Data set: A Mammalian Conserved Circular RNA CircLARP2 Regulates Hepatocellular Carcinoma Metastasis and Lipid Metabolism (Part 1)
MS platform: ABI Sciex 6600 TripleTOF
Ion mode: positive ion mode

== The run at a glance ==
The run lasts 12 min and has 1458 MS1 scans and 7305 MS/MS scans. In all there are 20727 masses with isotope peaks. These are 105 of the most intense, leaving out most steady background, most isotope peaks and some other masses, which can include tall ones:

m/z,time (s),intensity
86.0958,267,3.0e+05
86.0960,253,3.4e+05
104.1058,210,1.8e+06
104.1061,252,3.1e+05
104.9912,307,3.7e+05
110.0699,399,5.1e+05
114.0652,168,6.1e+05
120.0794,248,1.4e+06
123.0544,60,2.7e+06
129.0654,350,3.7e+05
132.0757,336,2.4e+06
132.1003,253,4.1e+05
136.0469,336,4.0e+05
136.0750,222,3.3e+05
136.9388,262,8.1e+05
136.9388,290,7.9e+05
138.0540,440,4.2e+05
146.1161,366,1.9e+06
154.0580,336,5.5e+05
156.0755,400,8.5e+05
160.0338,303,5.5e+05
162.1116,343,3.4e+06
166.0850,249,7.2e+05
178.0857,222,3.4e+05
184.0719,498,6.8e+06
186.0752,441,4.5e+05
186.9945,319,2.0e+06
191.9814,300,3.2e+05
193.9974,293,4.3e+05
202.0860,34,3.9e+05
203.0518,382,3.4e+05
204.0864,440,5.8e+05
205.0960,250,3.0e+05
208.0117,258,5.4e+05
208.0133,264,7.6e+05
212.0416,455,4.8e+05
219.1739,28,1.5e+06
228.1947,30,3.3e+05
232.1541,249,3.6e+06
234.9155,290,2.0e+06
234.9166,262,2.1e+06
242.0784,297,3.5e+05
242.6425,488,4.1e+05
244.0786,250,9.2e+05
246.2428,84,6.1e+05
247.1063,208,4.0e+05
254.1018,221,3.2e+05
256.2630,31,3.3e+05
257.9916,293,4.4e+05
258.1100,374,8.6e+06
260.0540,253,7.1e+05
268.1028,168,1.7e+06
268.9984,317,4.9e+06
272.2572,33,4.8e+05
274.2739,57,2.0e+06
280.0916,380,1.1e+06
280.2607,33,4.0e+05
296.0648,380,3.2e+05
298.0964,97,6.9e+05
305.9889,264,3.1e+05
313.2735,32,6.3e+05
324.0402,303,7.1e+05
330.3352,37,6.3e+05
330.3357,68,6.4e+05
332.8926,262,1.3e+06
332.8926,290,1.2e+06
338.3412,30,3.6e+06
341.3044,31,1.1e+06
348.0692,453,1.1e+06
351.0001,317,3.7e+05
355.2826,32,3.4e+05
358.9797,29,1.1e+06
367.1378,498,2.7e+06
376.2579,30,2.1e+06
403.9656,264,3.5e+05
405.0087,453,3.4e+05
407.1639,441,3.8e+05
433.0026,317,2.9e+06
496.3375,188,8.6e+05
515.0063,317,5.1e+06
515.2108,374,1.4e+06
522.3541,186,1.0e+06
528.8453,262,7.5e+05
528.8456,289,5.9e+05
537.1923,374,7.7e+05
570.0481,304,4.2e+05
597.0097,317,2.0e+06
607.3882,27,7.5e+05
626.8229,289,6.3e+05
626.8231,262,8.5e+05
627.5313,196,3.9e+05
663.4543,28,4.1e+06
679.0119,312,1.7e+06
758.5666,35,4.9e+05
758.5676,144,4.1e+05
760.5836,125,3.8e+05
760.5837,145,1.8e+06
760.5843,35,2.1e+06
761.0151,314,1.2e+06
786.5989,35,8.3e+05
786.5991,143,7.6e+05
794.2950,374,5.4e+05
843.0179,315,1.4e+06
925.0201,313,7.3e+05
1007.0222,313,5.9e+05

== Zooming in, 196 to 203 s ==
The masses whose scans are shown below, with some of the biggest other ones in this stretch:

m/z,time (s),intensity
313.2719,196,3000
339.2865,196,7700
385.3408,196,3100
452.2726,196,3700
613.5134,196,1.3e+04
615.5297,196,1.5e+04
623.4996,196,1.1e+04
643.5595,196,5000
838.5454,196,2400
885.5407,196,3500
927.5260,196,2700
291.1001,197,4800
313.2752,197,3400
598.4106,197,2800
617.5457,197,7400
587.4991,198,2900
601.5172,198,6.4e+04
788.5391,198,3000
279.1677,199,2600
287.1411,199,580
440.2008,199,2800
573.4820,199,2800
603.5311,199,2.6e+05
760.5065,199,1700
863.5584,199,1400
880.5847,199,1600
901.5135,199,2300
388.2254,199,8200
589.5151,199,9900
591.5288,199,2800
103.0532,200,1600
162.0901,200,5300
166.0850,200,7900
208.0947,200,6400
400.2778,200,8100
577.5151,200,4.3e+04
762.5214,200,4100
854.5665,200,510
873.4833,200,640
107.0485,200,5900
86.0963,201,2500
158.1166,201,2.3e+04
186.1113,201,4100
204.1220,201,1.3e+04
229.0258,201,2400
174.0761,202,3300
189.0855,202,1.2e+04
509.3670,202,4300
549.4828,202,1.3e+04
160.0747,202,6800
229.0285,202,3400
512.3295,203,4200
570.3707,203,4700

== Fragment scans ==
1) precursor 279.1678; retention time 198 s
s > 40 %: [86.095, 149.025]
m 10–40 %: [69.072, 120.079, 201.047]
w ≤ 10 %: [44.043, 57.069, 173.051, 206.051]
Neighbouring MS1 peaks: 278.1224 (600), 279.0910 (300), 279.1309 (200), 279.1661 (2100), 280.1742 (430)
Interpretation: Ion C15H23N2O3+, likely [M+H]+ of C15H22N2O3; structure open.

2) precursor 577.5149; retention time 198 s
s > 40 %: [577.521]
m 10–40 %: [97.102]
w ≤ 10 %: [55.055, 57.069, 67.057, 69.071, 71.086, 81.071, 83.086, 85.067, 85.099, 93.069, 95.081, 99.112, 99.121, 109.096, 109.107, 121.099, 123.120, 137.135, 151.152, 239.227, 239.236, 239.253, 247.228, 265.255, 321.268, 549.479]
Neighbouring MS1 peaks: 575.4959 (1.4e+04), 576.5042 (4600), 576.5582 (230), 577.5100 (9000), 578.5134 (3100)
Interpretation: Ion formula probably C37H69O4+.

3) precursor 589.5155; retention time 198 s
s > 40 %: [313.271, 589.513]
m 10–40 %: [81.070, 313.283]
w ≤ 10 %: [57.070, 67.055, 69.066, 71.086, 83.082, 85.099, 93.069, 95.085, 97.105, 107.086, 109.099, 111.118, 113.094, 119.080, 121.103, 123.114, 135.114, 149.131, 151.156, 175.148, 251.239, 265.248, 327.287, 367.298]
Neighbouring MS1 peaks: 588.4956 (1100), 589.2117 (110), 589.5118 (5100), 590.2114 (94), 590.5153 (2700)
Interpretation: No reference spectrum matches. No formula scored well. Fragments with one fitting formula: 119.080 C4H11N2O2+, 111.118 C8H15+, 107.086 C8H11+, 95.085 C7H11+, 81.070 C6H9+, 71.086 C5H11+, 67.055 C5H7+, 57.070 C4H9+.

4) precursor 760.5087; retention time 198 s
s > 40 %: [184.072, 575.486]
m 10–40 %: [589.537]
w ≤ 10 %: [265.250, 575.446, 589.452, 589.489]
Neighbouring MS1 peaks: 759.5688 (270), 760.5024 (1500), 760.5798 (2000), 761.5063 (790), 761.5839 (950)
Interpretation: Ion C40H75NO10P+, likely [M+H]+ of C40H74NO10P; structure open. Confidence 0.72. The spectrum may be mixed.
Assigned peaks:
  m/z 184.072 C5H15NO4P+
  m/z 265.250 C18H33O+
  m/z 575.486 C33H67O7+

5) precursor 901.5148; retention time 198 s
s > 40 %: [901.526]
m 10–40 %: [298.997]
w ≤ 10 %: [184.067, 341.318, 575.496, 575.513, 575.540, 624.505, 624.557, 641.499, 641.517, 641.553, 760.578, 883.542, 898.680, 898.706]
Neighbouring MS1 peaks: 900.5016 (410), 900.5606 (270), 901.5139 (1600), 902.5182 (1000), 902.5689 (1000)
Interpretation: Ion formula probably C45H83KO13P+. This ion alone may not settle the call. Confidence 0.65.
Assigned peaks:
  m/z 341.318 C25H41+
  m/z 575.540 C38H71O3+
  m/z 901.526 precursor

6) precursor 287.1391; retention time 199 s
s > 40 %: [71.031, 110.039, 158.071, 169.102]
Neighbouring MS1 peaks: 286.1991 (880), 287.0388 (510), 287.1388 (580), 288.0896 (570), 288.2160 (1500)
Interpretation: Ion formula probably C16H19N2O3+. Confidence 0.51. The spectrum may be mixed.
Assigned peaks:
  m/z 169.102 C13H13+

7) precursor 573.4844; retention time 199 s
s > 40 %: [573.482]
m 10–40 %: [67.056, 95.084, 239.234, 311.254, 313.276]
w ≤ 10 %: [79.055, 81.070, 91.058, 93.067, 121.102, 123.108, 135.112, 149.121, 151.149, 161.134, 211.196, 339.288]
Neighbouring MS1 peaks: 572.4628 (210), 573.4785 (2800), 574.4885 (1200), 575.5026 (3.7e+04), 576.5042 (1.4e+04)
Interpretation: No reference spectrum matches. No formula scored well. Fragments with one fitting formula: 151.149 C11H19+, 135.112 C5H15N2O2+, 121.102 C9H13+, 81.070 C6H9+, 79.055 C6H7+.

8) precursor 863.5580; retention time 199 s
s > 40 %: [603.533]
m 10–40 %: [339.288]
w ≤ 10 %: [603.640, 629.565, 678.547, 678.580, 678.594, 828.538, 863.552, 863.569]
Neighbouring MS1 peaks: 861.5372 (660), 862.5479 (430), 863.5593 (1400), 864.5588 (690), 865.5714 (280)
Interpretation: Comes out with scan 5, and together they fit one molecule, C45H83O13P, as [M+K]+ there and [M+H]+ here. So this ion is probably C45H84O13P+.
Assigned peaks:
  m/z 339.288 C21H39O3+
  m/z 603.533 C39H71O4+
  m/z 863.569 precursor

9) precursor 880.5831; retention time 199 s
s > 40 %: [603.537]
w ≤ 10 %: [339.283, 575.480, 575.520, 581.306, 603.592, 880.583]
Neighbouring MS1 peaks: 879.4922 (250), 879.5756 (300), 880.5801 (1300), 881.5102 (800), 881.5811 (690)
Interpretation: Elutes with scan 5, and the two masses fit one molecule, C45H83O13P, as [M+K]+ there and [M+NH4]+ here. That would make the ion C45H87NO13P+.
Assigned peaks:
  m/z 575.480 C33H68O5P+
  m/z 581.306 C27H50O11P+
  m/z 603.537 C39H71O4+
  m/z 880.583 precursor

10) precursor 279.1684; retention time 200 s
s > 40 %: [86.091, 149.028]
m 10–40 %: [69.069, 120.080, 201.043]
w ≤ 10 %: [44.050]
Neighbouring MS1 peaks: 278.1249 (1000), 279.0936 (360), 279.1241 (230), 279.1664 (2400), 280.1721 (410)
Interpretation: Composition C15H23N2O3+; not identified further. This scan alone may not settle the call. Much of the strong signal is not assigned to this ion.

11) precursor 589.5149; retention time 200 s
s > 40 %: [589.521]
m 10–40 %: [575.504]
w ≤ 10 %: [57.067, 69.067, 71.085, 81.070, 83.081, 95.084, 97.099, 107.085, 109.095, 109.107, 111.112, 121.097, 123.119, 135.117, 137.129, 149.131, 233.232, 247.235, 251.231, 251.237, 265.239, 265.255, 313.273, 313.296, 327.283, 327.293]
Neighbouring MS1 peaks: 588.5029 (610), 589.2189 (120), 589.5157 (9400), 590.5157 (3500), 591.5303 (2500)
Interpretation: Ion formula probably C38H69O4+.

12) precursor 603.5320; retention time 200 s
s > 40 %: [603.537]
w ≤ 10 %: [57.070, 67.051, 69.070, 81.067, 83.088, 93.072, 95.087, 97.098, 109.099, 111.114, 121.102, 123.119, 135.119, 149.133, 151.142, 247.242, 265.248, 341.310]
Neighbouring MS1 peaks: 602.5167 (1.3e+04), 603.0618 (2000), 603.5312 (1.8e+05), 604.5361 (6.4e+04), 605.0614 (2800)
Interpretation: Composition C39H71O4+; not identified further. This scan alone may not settle the call.

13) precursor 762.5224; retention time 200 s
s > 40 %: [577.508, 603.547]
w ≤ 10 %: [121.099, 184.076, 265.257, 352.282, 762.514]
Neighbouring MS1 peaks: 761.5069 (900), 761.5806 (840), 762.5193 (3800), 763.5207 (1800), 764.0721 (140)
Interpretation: Ion formula probably C40H77NO10P+. Confidence 0.84. Class: Glycerophospholipids.
Assigned peaks:
  m/z 184.076 C12H10NO+
  m/z 352.282 C21H38NO3+

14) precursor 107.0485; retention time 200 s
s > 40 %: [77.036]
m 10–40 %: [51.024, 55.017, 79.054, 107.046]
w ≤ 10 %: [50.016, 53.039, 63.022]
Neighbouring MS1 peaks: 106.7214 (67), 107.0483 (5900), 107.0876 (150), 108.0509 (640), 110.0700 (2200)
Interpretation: Composition C7H7O+; not identified further.

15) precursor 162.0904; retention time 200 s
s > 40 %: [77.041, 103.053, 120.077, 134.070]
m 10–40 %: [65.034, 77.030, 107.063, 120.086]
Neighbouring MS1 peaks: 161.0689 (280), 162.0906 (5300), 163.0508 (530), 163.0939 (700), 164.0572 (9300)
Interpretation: Ion formula probably C10H12NO+. This scan alone may not settle the call. Much of the strong signal is not assigned to this ion.

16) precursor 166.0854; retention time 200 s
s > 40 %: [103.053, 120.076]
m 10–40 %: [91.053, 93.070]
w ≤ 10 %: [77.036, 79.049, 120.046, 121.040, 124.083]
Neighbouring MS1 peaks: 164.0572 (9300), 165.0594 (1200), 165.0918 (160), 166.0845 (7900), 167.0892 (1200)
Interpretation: Ion formula probably C9H12NO2+. This scan alone may not settle the call. Much of the strong signal is not assigned to this ion.

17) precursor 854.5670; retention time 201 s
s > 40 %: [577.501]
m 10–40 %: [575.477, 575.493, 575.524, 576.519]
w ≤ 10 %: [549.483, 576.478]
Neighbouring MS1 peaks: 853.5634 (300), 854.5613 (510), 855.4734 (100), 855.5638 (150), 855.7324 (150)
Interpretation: Ion formula probably C43H83NO13P+. The selected precursor is its M+2 isotope peak. Confidence 0.70.

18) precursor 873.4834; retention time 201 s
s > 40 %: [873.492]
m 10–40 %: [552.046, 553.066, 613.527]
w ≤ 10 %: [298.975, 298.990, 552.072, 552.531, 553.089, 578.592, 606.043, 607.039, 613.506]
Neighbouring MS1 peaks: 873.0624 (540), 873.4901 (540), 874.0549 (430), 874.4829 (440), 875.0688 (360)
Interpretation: Ion formula probably C43H79KO13P+. This ion alone may not settle the call. The spectrum may be mixed.

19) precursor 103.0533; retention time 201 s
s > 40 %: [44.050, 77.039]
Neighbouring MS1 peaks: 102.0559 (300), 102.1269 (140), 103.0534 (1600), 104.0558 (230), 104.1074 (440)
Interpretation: Comes out with scan 15, which has this ion among its fragments, so it may be a piece broken off in the ion source. Going by this scan only: Ion formula probably C8H7+. This ion alone may not settle the call. Confidence 0.52.
Assigned peaks:
  m/z 77.039 C6H5+ (loss of C2H2)

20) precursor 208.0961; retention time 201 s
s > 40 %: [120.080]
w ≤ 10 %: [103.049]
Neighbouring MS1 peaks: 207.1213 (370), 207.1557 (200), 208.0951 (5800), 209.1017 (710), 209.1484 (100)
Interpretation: Tentatively N-acetylphenylalanine, CC(=O)NC(Cc1ccccc1)C(=O)O (C11H13NO3, [M+H]+). Confidence 0.64. Class: Carboxylic acids and derivatives.
Assigned peaks:
  m/z 120.080 C8H10N+ (loss of C3H4O3)
Chance of each structure for C11H13NO3 [M+H]+:
  N-acetylphenylalanine, CC(=O)NC(Cc1ccccc1)C(=O)O (0.64)
  none of these (0.36)

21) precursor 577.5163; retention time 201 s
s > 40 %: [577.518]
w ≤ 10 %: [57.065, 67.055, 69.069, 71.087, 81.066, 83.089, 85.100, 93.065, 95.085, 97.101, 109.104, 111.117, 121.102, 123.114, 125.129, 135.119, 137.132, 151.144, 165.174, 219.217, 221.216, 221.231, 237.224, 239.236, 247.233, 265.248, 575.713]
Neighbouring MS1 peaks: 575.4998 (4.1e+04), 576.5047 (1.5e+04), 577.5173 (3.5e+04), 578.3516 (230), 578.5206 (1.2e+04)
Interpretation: Ion formula probably C37H69O4+.

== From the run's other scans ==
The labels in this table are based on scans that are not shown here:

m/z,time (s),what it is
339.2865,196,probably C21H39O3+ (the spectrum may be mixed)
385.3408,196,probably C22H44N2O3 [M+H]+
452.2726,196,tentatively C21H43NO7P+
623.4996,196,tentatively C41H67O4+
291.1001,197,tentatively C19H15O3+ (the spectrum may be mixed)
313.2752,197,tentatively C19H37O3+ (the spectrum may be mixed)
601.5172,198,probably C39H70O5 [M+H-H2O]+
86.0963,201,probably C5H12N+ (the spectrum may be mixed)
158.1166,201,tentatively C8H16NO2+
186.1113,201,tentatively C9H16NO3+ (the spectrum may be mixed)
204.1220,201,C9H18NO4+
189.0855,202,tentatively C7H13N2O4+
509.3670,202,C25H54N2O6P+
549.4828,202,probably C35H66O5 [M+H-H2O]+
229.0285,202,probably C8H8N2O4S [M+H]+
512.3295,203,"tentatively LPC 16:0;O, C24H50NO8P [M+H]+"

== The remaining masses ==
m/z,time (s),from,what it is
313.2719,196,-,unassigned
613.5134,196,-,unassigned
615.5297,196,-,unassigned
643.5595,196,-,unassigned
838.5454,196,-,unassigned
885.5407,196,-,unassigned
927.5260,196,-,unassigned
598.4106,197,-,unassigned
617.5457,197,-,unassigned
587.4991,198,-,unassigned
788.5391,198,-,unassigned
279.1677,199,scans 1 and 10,probably C15H22N2O3 [M+H]+
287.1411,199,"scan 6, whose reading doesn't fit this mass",unassigned
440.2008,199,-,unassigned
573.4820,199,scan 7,unassigned
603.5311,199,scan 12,probably C39H71O4+
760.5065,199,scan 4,probably C40H74NO10P [M+H]+ (the spectrum may be mixed)
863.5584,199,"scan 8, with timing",probably [M+H]+ of the molecule that gives 901.5135 (tentatively C45H83O13P)
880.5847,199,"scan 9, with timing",probably [M+NH4]+ of the molecule that gives 901.5135 (tentatively C45H83O13P)
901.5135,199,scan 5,"tentatively C45H83KO13P+, which with 863.5584 and 880.5847 fits [M+K]+ of C45H83O13P"
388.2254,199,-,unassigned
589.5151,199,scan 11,tentatively C38H69O4+
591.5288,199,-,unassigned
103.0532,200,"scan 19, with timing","C8H7+, probably an in-source fragment of the molecule that gives 162.0901 (tentatively C10H12NO+)"
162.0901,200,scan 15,tentatively C10H12NO+ (the spectrum may be mixed)
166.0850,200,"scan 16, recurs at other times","tentatively C9H12NO2+ (the spectrum may be mixed) (perhaps background, or a peak's tail)"
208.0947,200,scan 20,"tentatively N-acetylphenylalanine, C11H13NO3 [M+H]+"
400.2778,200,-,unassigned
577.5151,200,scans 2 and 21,tentatively C37H69O4+
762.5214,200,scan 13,tentatively C40H77NO10P+
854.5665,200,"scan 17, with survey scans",probably an isotope peak of 852.5626
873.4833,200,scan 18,tentatively C43H79KO13P+ (the spectrum may be mixed)
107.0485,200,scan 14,probably C7H7O+
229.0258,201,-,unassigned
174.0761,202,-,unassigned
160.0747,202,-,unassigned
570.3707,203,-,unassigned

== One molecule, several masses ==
- At 199 s, 3 masses probably come from one molecule, C45H83O13P: 901.5135 [M+K]+, 863.5584 [M+H]+ and 880.5847 [M+NH4]+.